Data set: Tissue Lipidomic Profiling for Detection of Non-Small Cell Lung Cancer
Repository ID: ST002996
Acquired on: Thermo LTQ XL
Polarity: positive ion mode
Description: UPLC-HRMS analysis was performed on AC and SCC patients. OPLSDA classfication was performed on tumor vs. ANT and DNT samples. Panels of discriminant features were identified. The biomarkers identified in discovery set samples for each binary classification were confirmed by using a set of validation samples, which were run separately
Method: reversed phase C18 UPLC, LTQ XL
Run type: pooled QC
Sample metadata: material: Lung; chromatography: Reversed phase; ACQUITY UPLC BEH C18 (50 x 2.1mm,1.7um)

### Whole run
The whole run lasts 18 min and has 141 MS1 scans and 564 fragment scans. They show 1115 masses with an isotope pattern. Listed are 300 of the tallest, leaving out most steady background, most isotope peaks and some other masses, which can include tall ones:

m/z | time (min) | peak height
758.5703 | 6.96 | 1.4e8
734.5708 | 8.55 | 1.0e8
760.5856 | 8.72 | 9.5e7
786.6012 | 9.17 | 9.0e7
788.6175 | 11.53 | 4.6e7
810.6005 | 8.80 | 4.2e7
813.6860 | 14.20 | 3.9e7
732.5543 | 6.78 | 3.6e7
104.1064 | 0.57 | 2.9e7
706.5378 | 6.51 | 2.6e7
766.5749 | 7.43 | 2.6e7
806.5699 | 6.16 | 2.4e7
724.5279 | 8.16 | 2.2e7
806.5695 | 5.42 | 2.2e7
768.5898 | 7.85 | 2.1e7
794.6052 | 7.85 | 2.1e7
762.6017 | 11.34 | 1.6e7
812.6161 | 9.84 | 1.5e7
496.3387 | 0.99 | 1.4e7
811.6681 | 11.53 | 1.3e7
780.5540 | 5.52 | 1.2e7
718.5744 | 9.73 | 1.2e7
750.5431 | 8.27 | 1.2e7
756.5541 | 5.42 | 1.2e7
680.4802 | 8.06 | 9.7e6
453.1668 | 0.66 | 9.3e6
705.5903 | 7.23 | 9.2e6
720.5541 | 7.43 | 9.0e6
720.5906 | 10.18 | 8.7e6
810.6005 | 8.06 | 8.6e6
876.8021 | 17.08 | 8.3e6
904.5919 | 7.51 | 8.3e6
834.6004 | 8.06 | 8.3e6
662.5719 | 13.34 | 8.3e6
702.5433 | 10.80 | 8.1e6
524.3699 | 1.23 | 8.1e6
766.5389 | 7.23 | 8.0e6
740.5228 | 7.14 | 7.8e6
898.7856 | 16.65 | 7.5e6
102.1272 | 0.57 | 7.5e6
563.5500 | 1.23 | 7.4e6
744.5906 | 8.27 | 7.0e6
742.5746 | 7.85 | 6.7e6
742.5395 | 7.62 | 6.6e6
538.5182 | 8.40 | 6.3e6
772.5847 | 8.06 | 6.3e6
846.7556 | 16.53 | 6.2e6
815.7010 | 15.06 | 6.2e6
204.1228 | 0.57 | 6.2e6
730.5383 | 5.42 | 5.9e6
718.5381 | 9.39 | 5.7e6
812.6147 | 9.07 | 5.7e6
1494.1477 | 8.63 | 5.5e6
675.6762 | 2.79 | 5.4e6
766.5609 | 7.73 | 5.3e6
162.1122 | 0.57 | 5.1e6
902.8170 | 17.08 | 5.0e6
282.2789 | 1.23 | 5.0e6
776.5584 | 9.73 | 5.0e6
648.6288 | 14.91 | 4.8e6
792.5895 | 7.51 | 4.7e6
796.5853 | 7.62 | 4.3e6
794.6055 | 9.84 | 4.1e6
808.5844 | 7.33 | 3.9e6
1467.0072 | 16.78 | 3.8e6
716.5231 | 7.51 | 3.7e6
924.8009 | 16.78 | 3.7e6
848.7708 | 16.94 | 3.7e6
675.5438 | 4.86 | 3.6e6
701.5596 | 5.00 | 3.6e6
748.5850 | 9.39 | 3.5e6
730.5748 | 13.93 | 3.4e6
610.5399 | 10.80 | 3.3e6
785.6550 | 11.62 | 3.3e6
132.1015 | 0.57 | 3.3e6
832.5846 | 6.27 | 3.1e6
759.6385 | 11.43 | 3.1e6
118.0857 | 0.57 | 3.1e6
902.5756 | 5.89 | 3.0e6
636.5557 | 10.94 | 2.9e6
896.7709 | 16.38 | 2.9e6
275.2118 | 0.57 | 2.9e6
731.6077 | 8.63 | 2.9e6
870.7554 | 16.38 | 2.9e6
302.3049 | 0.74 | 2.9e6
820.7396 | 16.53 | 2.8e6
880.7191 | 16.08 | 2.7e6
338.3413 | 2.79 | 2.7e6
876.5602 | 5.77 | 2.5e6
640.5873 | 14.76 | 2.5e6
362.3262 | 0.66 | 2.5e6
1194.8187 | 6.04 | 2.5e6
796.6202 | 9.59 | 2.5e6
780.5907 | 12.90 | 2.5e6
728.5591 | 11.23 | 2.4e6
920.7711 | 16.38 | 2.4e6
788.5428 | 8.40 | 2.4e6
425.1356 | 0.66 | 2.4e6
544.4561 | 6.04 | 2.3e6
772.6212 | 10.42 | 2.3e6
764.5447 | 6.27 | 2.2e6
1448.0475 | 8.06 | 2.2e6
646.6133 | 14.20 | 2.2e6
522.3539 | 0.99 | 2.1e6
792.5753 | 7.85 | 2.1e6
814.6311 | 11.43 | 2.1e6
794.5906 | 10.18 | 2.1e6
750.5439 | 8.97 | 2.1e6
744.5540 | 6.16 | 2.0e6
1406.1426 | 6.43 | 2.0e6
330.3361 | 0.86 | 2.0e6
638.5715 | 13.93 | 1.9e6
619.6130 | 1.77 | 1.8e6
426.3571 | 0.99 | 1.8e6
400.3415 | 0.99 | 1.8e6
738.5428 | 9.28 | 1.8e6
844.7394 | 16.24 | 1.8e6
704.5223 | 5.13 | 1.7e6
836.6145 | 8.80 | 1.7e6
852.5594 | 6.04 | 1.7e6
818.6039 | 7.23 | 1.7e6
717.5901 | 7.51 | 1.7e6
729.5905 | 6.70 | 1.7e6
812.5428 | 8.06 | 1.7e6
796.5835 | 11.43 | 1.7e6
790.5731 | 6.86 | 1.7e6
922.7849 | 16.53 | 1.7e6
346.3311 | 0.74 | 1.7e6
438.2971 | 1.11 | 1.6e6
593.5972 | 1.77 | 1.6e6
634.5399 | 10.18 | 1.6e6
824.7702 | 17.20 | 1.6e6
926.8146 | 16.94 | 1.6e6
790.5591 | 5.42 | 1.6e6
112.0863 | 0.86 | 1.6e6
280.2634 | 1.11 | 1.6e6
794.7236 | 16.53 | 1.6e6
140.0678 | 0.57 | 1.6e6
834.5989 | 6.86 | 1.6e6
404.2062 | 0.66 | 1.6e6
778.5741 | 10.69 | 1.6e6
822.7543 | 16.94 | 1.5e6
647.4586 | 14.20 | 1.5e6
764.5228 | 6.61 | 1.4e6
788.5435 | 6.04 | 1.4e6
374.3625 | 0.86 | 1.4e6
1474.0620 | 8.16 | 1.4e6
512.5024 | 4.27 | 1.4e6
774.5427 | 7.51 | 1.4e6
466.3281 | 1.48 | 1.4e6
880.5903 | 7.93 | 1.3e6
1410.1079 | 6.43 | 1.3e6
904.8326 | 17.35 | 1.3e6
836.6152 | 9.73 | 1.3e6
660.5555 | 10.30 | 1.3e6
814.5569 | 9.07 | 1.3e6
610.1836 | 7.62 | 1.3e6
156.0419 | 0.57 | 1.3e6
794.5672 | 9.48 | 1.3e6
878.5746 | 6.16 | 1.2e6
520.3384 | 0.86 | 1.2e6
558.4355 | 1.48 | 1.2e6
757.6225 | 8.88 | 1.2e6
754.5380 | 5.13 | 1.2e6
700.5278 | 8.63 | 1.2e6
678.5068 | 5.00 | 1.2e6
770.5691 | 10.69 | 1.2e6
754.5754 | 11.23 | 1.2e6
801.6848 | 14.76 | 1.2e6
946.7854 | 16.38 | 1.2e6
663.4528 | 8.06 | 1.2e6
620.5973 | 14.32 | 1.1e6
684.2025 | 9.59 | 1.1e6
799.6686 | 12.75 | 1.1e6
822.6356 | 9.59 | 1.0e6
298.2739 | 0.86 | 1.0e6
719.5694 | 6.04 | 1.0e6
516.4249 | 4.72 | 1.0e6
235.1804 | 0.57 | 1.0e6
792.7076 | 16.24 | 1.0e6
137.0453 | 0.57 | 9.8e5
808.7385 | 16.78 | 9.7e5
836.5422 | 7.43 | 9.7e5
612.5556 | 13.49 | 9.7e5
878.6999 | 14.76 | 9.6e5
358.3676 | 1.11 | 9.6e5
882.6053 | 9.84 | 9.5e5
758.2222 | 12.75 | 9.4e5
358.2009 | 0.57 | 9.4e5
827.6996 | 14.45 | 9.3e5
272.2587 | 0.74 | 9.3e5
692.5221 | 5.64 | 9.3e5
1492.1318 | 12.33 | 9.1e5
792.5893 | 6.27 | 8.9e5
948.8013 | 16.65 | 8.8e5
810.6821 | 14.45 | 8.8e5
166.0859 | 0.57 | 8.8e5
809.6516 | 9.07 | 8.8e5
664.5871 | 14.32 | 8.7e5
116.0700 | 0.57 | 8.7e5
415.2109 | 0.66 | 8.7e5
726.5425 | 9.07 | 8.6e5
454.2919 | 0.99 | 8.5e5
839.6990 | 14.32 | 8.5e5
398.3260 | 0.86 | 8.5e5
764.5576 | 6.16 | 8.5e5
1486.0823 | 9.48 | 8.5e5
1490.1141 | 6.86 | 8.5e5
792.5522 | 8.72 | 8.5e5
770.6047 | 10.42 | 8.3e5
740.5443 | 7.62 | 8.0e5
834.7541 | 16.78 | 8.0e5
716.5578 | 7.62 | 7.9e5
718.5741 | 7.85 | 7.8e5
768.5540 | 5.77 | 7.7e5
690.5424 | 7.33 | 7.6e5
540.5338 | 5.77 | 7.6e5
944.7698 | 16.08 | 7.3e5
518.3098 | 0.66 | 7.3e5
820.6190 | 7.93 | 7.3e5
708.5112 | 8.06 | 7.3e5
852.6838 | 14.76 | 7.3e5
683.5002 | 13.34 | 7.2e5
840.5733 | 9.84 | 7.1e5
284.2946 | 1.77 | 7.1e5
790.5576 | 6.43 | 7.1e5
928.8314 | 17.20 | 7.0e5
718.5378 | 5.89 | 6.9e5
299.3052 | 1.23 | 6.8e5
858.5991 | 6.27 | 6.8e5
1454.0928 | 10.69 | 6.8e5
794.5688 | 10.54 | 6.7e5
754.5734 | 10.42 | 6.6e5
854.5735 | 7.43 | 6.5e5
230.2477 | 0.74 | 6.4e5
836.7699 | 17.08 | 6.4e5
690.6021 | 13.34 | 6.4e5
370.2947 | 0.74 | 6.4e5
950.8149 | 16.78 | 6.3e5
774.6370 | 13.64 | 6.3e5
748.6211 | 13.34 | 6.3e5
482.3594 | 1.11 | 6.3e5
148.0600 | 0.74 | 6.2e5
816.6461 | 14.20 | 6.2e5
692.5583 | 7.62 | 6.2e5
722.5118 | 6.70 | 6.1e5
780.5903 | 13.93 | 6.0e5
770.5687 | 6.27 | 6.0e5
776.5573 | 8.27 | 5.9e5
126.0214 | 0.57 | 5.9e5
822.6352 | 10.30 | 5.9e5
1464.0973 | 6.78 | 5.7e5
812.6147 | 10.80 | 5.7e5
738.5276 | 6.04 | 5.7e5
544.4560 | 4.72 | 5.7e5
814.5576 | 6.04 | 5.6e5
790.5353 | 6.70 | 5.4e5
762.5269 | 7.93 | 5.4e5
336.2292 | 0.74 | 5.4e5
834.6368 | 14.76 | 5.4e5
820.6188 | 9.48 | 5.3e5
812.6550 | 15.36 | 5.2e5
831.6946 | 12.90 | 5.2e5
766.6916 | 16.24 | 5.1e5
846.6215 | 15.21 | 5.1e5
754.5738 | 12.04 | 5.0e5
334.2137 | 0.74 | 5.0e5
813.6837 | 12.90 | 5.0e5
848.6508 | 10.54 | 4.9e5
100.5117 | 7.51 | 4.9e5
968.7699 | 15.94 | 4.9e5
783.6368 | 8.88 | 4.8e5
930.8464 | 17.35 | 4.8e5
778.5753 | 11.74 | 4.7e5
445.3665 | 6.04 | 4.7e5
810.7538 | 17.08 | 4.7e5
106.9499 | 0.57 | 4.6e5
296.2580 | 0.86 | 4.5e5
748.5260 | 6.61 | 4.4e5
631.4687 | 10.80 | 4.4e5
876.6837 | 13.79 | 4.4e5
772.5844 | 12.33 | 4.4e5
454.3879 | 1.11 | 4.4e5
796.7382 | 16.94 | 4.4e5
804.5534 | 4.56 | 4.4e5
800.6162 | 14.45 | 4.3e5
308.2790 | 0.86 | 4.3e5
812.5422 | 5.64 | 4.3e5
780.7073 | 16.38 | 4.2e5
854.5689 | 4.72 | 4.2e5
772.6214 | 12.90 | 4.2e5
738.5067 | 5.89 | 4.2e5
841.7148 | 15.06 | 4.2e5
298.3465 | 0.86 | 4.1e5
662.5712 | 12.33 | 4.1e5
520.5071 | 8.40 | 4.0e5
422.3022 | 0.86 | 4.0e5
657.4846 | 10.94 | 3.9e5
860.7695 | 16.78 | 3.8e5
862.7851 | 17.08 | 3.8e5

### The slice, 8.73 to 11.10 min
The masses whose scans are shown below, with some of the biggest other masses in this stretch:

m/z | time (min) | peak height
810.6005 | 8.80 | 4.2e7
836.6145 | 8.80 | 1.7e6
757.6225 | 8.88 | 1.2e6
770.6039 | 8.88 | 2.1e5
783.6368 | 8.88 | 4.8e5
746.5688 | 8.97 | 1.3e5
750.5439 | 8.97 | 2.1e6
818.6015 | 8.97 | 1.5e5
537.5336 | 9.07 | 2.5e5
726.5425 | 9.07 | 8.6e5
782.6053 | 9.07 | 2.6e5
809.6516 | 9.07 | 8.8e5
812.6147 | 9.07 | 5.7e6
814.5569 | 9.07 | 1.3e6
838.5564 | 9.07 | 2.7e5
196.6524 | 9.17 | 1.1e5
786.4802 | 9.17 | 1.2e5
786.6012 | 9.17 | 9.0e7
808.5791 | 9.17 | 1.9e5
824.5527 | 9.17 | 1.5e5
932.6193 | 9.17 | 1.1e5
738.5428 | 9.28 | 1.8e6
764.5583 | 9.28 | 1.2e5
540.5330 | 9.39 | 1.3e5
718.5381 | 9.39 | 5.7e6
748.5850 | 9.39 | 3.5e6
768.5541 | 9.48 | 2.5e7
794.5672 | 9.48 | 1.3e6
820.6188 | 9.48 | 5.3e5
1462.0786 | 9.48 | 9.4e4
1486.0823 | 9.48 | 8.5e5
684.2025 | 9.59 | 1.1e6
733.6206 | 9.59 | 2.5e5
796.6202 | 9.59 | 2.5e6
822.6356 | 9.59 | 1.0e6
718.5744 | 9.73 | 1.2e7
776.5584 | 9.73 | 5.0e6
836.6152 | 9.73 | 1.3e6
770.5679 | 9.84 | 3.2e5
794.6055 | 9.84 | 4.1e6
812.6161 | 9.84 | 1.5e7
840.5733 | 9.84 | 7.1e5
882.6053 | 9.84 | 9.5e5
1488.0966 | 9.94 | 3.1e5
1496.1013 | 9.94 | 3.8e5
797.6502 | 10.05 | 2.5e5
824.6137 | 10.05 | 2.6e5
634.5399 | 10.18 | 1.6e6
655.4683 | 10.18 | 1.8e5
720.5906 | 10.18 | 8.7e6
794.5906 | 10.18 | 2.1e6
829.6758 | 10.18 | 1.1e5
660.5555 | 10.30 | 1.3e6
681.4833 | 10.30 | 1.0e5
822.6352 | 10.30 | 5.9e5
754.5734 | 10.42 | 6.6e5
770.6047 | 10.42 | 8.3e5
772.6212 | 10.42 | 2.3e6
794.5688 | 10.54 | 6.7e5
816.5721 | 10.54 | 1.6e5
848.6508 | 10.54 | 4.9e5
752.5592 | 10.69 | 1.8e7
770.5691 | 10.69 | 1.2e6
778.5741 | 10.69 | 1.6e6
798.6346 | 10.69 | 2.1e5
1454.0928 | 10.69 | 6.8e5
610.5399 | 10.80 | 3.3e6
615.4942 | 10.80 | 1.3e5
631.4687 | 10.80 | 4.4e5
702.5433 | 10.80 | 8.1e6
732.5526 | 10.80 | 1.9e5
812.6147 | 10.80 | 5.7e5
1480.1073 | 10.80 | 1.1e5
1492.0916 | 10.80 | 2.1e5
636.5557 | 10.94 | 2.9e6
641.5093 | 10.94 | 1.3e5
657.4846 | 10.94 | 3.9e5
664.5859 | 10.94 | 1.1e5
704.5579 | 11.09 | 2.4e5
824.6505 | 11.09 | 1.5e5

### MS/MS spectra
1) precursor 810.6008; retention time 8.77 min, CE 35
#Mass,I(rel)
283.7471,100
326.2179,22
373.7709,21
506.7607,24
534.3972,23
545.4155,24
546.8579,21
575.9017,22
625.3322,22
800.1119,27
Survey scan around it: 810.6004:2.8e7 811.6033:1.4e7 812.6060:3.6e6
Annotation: Best ion formula, uncertain: C46H85NO8P+. Much of the strong signal is not assigned to this ion.

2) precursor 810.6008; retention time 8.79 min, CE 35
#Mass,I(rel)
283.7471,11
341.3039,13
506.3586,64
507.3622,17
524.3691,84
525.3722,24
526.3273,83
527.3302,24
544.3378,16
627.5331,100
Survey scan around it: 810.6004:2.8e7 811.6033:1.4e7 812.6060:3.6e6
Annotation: Probably PC 38:4, C46H84NO8P, as [M+H]+.
Annotated peaks: 341.3039: C21H41O3+; 506.3586: C26H53NO6P+; 524.3691: C26H55NO7P+; 526.3273: C28H49NO6P+; 544.3378: C28H51NO7P+; 627.5331: C41H71O4+

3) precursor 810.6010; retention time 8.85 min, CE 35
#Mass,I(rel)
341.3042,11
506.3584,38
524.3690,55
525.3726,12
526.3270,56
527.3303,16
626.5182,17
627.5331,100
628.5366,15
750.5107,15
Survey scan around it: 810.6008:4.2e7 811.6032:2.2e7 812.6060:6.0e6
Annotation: Probably PC 38:4, C46H84NO8P, as [M+H]+.
Annotated peaks: 341.3042: C21H41O3+; 506.3584: C26H53NO6P+; 524.3690: C26H55NO7P+; 526.3270: C28H49NO6P+; 627.5331: C41H71O4+

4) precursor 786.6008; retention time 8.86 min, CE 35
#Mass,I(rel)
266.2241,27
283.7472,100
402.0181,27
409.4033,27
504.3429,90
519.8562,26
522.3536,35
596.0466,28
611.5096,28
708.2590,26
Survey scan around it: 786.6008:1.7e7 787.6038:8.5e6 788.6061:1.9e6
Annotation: Best ion formula, uncertain: C44H85NO8P+. Much of the strong signal is not assigned to this ion.

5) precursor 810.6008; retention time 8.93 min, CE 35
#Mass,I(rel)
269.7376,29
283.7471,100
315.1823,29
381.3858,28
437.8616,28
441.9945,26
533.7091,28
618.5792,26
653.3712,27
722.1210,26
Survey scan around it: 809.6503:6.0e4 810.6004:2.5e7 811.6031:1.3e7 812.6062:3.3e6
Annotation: Best ion formula, uncertain: C46H85NO8P+. Much of the strong signal is not assigned to this ion.

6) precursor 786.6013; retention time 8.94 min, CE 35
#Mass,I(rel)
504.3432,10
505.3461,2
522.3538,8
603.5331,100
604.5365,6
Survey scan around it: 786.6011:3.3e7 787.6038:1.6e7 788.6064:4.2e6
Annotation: A weak lead: PA 41:3, C44H81O8P, [M+NH4]+.
Annotated peaks: 504.3432: C26H51NO6P+; 522.3538: C26H53NO7P+; 603.5331: C39H71O4+

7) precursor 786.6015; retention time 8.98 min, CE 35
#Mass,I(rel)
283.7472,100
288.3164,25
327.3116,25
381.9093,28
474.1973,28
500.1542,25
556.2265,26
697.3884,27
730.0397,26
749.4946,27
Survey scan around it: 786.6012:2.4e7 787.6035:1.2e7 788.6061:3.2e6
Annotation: Best ion formula, uncertain: C44H85NO8P+. This scan alone may not settle the call. Much of the strong signal is not assigned to this ion.

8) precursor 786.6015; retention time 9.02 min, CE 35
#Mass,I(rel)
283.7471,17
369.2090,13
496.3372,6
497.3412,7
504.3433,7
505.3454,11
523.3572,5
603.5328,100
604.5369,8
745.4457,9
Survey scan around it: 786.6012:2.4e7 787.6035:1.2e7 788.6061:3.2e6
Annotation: Best ion formula, uncertain: C44H85NO8P+.
Annotated peaks: 496.3372: C24H51NO7P+; 504.3433: C26H51NO6P+; 603.5328: C39H71O4+

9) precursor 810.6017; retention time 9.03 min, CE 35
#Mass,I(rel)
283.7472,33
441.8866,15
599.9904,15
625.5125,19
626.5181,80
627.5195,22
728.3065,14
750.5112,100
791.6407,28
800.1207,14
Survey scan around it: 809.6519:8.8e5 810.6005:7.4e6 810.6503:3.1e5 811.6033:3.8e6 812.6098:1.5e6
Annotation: Best ion formula, uncertain: C46H85NO8P+. This scan alone may not settle the call. Much of the strong signal is not assigned to this ion.

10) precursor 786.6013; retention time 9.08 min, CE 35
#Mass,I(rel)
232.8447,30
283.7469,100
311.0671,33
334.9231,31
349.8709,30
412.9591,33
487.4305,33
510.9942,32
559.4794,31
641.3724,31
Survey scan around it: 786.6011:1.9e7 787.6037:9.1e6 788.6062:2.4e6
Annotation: Composition C44H85NO8P+; not identified further. This scan alone may not settle the call. Much of the strong signal is not assigned to this ion.

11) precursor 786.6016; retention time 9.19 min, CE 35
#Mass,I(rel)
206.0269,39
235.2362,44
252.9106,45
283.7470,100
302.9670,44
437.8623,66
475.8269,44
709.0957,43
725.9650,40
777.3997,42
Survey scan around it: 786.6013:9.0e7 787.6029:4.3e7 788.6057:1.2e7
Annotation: Composition C44H85NO8P+; not identified further. This scan alone may not settle the call. Much of the strong signal is not assigned to this ion.

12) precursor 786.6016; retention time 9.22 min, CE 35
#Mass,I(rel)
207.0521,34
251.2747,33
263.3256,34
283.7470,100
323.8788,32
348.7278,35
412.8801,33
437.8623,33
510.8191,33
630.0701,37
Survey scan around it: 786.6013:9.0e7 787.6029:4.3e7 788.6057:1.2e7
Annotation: Composition C44H85NO8P+; not identified further. This scan alone may not settle the call. Much of the strong signal is not assigned to this ion.

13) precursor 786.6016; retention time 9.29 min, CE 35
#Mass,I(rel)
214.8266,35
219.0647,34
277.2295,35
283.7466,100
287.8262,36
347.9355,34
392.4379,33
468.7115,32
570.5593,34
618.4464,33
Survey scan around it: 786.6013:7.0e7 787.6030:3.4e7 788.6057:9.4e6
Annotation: Composition C44H85NO8P+; not identified further. This scan alone may not settle the call. Much of the strong signal is not assigned to this ion.

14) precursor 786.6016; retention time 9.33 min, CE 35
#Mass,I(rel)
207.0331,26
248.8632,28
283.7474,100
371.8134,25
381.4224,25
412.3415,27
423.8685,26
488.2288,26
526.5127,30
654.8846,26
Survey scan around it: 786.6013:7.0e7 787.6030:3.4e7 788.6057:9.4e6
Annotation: Best ion formula, uncertain: C44H85NO8P+. This scan alone may not settle the call. Much of the strong signal is not assigned to this ion.

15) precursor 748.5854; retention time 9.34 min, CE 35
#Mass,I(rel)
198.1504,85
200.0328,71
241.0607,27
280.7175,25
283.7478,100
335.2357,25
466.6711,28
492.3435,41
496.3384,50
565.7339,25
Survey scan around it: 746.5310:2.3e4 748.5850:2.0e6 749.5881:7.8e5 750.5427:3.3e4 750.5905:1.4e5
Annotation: Composition C41H83NO8P+; not identified further. This scan alone may not settle the call.

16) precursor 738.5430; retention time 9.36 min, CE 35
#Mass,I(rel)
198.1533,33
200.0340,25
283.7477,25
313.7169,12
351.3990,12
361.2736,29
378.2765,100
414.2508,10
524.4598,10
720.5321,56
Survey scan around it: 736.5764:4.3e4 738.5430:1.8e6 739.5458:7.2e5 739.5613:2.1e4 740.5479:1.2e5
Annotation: Best ion formula, uncertain: C42H77NO7P+.
Annotated peaks: 200.0340: C11H6NO3+; 351.3990: C25H51+; 361.2736: C23H37O3+; 378.2765: C19H41NO4P+; 414.2508: C22H39O5P+•; 720.5321: C42H75NO6P+

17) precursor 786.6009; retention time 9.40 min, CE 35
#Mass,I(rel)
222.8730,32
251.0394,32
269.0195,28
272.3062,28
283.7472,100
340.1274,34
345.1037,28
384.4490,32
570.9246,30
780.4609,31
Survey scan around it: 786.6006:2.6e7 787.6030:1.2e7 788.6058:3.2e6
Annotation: Best ion formula, uncertain: C44H85NO8P+. Much of the strong signal is not assigned to this ion.

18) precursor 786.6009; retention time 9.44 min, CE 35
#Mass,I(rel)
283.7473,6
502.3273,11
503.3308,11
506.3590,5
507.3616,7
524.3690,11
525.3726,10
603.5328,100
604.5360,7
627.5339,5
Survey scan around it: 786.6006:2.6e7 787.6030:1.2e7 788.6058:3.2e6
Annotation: Probably PA 41:3, C44H81O8P, as [M+NH4]+.
Annotated peaks: 502.3273: C26H49NO6P+; 506.3590: C26H53NO6P+; 524.3690: C26H55NO7P+; 603.5328: C39H71O4+; 627.5339: C41H71O4+

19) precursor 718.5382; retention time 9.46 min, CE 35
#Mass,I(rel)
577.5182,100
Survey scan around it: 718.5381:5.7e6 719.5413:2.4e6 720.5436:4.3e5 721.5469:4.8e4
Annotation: Composition C39H77NO8P+; not identified further.
Annotated peaks: 577.5182: C37H69O4+

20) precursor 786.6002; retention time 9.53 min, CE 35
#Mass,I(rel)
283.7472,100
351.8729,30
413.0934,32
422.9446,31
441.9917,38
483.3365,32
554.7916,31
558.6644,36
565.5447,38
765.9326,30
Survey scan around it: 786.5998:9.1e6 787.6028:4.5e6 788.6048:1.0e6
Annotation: Best ion formula, uncertain: C44H85NO8P+. Much of the strong signal is not assigned to this ion.

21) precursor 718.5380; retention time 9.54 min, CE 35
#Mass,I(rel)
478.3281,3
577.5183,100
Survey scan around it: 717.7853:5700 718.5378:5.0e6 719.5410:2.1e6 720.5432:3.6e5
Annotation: Lipid: PE 34:1 (C39H76NO8P, [M+H]+).
Annotated peaks: 577.5183: C37H69O4+

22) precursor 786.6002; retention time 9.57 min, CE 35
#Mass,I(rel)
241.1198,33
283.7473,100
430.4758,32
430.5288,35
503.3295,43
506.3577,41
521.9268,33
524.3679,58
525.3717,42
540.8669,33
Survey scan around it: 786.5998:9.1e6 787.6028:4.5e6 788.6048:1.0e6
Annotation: Best ion formula, uncertain: C44H85NO8P+. Much of the strong signal is not assigned to this ion.

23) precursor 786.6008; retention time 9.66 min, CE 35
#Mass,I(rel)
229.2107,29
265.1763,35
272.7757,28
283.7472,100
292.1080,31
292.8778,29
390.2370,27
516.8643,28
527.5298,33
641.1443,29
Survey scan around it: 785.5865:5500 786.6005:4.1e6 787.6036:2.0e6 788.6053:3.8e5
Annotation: Composition C44H85NO8P+; not identified further. This scan alone may not settle the call. Much of the strong signal is not assigned to this ion.

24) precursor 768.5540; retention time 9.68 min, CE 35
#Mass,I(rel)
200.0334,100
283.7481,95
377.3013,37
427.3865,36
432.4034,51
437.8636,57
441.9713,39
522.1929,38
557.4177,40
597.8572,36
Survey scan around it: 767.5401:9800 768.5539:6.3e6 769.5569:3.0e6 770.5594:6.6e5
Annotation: Best ion formula, uncertain: C43H79NO8P+. Much of the strong signal is not assigned to this ion.

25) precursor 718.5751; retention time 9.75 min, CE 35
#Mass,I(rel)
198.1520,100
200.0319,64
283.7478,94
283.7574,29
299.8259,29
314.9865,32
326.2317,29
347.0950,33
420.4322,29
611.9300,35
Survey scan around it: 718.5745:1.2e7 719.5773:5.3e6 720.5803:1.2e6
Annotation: Composition C40H81NO7P+; not identified further. This scan alone may not settle the call. Much of the strong signal is not assigned to this ion.

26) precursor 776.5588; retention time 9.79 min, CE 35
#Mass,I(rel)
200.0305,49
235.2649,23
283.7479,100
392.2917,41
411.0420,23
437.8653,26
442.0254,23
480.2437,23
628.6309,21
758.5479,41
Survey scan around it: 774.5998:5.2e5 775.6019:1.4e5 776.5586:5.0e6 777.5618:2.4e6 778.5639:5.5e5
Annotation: Best ion formula, uncertain: C45H79NO7P+. Much of the strong signal is not assigned to this ion.

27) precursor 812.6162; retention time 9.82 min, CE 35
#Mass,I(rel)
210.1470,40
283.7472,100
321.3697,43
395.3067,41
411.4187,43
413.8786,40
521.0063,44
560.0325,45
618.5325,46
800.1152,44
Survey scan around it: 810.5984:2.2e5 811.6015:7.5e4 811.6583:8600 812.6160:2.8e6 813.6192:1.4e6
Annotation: Composition C46H87NO8P+; not identified further. This scan alone may not settle the call. Much of the strong signal is not assigned to this ion.

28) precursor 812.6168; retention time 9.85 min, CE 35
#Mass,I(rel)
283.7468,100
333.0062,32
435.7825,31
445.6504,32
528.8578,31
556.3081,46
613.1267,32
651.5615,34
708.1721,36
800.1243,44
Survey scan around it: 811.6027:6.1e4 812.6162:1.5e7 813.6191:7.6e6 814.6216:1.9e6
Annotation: Composition C46H87NO8P+; not identified further. This scan alone may not settle the call. Much of the strong signal is not assigned to this ion.

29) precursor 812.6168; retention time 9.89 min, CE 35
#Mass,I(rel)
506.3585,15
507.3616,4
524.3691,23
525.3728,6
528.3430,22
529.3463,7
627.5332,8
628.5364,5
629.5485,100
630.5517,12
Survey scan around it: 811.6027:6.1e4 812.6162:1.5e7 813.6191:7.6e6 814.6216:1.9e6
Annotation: [M+H]+ of PC 38:3, C46H86NO8P. This scan alone may not settle the call.
Annotated peaks: 506.3585: C26H53NO6P+; 524.3691: C26H55NO7P+; 528.3430: C28H51NO6P+; 627.5332: C41H71O4+; 629.5485: C41H73O4+

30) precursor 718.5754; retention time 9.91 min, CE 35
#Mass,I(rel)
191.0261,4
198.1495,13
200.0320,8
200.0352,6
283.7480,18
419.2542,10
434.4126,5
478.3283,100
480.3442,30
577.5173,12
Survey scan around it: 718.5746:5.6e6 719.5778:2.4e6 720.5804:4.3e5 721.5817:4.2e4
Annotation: Best ion formula, uncertain: C40H81NO7P+. Class: Glycerophospholipids.
Annotated peaks: 198.1495: C11H20NO2+; 200.0320: C4H11NO6P+; 419.2542: C21H40O6P+; 478.3283: C24H49NO6P+; 480.3442: C24H51NO6P+; 577.5173: C37H69O4+

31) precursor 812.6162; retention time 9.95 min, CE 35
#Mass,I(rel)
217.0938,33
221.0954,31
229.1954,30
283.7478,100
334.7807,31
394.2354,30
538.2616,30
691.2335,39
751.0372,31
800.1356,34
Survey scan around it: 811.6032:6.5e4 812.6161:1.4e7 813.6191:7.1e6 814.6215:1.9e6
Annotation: Composition C46H87NO8P+; not identified further. This scan alone may not settle the call. Much of the strong signal is not assigned to this ion.

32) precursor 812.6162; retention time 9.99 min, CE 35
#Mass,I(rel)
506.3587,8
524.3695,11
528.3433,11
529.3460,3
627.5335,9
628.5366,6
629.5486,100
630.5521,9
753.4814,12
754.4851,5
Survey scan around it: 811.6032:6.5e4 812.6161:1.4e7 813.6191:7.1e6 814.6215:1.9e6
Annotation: [M+H]+ of PC 38:3, C46H86NO8P. This scan alone may not settle the call.
Annotated peaks: 506.3587: C26H53NO6P+; 524.3695: C26H55NO7P+; 528.3433: C28H51NO6P+; 627.5335: C41H71O4+; 629.5486: C41H73O4+

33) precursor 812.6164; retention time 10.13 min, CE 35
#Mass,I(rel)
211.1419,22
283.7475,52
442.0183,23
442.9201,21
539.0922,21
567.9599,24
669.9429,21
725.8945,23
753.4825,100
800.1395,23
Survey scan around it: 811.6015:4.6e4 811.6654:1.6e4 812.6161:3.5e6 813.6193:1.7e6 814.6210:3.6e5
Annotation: Composition C46H87NO8P+; not identified further. This scan alone may not settle the call. Much of the strong signal is not assigned to this ion.

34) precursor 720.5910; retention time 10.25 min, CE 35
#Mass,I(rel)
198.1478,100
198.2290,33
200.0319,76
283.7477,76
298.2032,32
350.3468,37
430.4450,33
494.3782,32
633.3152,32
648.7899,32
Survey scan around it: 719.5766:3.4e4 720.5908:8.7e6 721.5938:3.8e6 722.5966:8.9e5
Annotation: Best ion formula, uncertain: C40H83NO7P+. This scan alone may not settle the call. Much of the strong signal is not assigned to this ion.

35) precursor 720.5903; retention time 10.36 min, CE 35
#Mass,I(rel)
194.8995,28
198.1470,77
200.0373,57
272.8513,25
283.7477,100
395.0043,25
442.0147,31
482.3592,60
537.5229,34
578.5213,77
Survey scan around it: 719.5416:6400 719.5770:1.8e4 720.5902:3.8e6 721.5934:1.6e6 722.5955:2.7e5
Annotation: Best ion formula, uncertain: C40H83NO7P+. Much of the strong signal is not assigned to this ion.

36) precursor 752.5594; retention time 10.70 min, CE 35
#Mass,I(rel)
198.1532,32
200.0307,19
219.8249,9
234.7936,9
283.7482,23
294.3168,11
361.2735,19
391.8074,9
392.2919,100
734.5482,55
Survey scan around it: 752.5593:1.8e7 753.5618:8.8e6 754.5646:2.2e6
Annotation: Best ion formula, uncertain: C43H79NO7P+. Class: Glycerophospholipids.
Annotated peaks: 200.0307: C4H11NO6P+; 361.2735: C23H37O3+; 392.2919: C20H43NO4P+; 734.5482: C43H77NO6P+

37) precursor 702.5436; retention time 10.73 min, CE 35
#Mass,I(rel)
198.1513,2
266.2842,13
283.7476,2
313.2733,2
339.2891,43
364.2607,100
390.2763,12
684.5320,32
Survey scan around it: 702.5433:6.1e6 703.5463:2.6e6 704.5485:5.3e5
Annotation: Composition C39H77NO7P+; not identified further. Class: Glycerophospholipids.
Annotated peaks: 266.2842: C18H36N+; 339.2891: C21H39O3+; 364.2607: C18H39NO4P+; 390.2763: C20H41NO4P+; 684.5320: C39H75NO6P+

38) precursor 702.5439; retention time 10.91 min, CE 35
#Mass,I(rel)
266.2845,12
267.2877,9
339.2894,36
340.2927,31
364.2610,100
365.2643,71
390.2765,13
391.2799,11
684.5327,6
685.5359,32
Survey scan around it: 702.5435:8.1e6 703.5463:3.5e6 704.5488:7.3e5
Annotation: Composition C39H77NO7P+; not identified further.
Annotated peaks: 266.2845: C18H36N+; 339.2894: C21H39O3+; 364.2610: C18H39NO4P+; 390.2765: C20H41NO4P+; 684.5327: C39H75NO6P+

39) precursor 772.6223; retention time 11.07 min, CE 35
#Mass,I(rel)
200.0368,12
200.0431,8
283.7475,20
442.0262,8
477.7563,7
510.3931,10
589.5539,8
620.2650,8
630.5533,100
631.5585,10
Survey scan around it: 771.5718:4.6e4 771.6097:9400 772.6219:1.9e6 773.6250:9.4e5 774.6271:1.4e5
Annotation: Composition C44H87NO7P+; not identified further. This scan alone may not settle the call.

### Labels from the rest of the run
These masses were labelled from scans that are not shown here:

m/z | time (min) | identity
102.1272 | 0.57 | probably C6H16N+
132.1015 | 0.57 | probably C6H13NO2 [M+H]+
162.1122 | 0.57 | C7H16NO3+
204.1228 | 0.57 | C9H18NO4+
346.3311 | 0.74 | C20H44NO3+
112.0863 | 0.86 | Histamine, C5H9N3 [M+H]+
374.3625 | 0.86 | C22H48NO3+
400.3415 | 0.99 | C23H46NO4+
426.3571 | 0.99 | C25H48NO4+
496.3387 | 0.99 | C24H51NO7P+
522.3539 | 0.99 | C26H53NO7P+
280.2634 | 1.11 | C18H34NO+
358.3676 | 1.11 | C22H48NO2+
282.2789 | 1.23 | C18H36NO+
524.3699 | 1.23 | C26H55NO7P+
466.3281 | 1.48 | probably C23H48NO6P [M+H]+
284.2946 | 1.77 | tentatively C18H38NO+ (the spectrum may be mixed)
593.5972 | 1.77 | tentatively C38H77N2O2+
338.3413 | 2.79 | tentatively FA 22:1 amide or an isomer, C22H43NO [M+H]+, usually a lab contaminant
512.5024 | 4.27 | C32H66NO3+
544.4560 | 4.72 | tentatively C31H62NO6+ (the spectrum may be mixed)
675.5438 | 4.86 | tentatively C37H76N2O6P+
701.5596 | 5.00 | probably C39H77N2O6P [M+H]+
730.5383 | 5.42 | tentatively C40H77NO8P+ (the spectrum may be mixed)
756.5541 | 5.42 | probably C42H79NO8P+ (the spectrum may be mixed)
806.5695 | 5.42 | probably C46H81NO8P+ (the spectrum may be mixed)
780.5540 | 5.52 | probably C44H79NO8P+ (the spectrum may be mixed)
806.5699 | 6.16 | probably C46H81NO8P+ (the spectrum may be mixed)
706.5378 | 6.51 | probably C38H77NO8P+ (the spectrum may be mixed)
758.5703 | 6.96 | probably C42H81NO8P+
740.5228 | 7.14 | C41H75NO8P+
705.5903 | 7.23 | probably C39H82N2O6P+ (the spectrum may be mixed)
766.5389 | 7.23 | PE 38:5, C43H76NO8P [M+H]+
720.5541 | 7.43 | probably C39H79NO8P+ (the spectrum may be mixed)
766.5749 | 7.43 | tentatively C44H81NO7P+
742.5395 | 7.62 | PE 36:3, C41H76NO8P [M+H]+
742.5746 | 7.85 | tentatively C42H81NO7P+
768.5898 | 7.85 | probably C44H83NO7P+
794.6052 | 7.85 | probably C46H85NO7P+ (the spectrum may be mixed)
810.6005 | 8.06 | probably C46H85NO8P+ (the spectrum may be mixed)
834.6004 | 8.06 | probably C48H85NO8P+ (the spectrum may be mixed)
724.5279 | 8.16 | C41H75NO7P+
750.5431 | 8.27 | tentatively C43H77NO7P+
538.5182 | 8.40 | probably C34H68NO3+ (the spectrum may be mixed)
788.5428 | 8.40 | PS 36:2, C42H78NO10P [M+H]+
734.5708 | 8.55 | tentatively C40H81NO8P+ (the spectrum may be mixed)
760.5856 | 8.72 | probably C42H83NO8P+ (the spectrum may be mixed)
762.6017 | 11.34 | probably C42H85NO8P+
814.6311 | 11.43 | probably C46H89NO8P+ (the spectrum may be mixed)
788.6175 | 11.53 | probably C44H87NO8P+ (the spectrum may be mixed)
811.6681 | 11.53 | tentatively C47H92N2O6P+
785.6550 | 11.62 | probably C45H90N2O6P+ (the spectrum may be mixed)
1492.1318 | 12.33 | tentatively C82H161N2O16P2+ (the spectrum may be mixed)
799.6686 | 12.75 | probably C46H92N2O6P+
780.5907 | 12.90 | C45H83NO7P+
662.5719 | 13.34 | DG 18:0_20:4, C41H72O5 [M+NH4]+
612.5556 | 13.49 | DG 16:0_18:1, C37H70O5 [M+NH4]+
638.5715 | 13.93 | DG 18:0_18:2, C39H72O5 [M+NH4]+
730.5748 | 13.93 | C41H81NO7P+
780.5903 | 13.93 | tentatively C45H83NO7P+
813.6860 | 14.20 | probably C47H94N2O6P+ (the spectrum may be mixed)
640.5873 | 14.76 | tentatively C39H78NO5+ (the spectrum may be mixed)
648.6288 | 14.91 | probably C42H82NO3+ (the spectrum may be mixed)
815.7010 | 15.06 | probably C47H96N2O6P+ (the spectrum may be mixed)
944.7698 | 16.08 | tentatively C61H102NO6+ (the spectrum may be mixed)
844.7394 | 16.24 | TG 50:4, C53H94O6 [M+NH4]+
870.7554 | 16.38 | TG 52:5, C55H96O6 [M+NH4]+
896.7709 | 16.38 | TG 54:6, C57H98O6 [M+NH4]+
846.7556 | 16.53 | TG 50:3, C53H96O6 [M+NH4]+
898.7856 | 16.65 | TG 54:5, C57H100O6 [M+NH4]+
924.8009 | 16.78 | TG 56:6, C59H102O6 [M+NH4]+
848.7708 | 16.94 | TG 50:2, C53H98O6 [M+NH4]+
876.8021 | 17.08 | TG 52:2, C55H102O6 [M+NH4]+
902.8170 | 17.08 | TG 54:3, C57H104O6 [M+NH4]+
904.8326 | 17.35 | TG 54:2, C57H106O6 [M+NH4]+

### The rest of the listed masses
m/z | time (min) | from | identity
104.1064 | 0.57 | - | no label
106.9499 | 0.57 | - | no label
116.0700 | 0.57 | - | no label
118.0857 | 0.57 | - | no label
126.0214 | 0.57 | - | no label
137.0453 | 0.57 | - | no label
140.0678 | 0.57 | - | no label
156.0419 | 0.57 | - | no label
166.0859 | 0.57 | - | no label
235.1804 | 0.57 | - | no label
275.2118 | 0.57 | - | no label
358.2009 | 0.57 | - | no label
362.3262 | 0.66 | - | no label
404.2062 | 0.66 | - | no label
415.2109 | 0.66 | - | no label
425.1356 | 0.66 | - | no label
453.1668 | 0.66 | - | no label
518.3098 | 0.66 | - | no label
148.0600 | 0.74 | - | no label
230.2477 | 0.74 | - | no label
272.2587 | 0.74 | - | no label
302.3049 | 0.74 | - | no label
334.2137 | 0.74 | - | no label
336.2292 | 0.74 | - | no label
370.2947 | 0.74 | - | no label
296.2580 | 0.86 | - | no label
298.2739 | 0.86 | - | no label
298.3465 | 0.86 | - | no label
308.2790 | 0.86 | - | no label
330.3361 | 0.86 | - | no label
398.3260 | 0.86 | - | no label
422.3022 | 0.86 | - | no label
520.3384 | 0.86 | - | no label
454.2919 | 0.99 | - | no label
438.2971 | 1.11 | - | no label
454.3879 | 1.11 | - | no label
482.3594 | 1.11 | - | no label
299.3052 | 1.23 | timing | probably [M+NH4]+ of the molecule that gives 282.2789 (C18H35NO)
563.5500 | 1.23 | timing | probably [2M+H]+ of the molecule that gives 282.2789 (C18H35NO)
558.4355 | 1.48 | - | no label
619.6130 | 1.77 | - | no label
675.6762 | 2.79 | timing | probably [2M+H]+ of the molecule that gives 338.3413 (tentatively FA 22:1 amide or an isomer), usually a lab contaminant
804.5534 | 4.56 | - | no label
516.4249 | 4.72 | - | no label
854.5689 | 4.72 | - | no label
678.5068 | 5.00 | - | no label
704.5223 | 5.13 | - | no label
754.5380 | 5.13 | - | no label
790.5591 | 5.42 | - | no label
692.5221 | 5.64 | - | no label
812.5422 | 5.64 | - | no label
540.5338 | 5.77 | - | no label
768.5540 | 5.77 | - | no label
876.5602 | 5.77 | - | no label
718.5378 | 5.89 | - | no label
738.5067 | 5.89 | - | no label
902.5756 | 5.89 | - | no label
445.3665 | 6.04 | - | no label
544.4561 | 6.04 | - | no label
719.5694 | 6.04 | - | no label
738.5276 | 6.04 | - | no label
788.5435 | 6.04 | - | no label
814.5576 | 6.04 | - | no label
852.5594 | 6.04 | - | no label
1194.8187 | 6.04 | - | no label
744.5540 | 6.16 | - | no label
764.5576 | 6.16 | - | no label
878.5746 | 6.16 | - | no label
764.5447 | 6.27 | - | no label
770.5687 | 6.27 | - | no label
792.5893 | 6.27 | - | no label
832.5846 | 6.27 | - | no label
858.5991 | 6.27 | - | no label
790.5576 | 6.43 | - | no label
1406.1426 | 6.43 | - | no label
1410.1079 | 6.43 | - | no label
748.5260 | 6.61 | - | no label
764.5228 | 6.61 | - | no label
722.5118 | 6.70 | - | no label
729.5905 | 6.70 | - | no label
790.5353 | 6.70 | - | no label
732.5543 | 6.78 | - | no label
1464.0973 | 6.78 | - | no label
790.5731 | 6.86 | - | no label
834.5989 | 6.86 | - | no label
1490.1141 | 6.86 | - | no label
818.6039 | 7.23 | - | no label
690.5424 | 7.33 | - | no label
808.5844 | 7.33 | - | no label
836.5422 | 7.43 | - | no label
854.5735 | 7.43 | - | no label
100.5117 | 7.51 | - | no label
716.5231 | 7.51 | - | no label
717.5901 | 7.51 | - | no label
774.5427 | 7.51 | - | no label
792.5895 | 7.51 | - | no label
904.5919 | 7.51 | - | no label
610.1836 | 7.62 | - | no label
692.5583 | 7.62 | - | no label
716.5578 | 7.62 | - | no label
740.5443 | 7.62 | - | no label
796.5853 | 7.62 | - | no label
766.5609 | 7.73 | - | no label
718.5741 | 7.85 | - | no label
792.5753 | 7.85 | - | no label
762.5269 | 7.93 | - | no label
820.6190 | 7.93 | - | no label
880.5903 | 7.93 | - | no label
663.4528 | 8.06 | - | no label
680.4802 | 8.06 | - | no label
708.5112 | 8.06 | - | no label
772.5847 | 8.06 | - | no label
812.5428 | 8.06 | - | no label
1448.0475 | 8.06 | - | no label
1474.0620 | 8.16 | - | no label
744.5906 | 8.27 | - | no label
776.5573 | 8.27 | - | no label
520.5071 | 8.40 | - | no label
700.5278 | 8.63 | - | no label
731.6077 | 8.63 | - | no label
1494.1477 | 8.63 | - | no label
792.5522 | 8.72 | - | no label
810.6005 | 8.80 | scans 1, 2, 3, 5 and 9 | likely PC 38:4, C46H84NO8P [M+H]+
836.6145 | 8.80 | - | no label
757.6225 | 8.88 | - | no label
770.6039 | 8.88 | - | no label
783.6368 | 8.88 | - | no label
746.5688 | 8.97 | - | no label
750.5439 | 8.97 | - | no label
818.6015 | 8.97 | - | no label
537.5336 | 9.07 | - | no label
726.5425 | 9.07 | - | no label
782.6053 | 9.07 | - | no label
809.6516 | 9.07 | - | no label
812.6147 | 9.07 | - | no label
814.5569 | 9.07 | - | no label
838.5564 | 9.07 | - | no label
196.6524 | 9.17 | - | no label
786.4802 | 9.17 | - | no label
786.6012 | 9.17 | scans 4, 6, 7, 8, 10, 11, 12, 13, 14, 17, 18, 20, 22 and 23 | likely PA 41:3, C44H81O8P [M+NH4]+
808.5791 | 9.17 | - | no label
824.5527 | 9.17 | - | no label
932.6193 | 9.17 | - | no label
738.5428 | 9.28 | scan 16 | tentatively C42H77NO7P+
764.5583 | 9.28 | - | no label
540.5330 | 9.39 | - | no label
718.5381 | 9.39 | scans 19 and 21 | PE 34:1, C39H76NO8P [M+H]+
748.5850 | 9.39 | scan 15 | probably C41H83NO8P+
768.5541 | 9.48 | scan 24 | tentatively C43H79NO8P+ (the spectrum may be mixed)
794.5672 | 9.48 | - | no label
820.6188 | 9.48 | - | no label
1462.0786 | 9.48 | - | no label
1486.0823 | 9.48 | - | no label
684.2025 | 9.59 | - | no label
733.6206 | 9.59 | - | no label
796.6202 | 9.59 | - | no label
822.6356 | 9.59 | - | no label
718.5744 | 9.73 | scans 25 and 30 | probably C40H81NO7P+ (the spectrum may be mixed)
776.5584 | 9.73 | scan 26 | tentatively C45H79NO7P+ (the spectrum may be mixed)
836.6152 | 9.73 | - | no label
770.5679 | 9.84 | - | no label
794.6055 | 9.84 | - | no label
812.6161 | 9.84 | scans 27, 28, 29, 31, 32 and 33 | likely PC 38:3, C46H86NO8P [M+H]+
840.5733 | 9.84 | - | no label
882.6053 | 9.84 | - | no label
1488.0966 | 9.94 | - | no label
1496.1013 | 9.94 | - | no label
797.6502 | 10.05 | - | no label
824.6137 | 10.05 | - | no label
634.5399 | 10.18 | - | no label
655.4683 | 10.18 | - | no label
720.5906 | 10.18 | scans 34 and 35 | tentatively C40H83NO7P+ (the spectrum may be mixed)
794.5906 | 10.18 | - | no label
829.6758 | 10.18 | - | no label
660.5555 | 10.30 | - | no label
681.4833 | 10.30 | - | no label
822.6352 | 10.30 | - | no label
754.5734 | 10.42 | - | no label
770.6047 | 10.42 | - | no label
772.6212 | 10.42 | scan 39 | probably C44H87NO7P+
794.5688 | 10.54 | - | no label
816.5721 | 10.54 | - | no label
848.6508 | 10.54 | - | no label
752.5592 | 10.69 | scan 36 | tentatively C43H79NO7P+
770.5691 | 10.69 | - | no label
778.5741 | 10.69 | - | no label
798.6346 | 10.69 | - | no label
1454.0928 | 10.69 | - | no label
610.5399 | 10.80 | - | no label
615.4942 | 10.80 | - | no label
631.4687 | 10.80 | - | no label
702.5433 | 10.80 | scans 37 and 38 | C39H77NO7P+
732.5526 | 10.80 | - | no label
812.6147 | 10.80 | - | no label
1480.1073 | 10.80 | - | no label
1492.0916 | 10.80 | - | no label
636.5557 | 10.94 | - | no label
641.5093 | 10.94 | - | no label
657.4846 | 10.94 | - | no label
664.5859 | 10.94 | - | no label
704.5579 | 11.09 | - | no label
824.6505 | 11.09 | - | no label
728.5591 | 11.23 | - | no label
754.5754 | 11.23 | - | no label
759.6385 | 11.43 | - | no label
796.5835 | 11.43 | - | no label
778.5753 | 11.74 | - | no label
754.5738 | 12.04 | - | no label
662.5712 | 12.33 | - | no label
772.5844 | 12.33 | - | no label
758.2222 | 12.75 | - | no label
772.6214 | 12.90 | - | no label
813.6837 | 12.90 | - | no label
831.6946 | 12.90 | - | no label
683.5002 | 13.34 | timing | probably [M+K]+ of the molecule that gives 662.5719 (DG 18:0_20:4)
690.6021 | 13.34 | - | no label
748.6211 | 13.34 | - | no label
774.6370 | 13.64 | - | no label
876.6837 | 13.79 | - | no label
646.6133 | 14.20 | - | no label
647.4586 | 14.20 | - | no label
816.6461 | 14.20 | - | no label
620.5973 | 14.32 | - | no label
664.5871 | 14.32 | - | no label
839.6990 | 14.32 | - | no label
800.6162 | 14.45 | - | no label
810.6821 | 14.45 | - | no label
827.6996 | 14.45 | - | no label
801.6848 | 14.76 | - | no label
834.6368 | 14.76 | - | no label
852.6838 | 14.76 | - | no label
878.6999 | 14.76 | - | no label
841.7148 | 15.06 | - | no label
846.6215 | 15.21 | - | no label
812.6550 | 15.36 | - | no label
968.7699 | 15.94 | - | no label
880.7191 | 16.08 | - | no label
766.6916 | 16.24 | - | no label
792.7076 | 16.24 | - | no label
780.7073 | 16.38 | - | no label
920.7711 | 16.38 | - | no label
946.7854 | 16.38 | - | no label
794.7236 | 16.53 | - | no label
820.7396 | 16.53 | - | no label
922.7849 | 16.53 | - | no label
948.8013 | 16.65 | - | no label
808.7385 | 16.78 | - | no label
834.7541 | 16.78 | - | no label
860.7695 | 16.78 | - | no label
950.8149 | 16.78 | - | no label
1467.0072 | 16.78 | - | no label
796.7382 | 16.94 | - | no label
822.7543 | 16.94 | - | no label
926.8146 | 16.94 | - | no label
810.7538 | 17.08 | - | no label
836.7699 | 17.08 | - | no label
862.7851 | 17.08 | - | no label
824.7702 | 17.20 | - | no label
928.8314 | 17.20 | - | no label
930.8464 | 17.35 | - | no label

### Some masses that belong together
- At 1.23 min, 3 masses probably come from one molecule, C18H35NO: 282.2789 [M+H]+, 299.3052 [M+NH4]+ and 563.5500 [2M+H]+.
- At 2.79 min, 2 masses probably come from one molecule, tentatively FA 22:1 amide or an isomer (C22H43NO), usually a lab contaminant: 338.3413 [M+H]+ and 675.6762 [2M+H]+.
- At 13.34 min, 2 masses probably come from one molecule, DG 18:0_20:4 (C41H72O5): 662.5719 [M+NH4]+ and 683.5002 [M+K]+.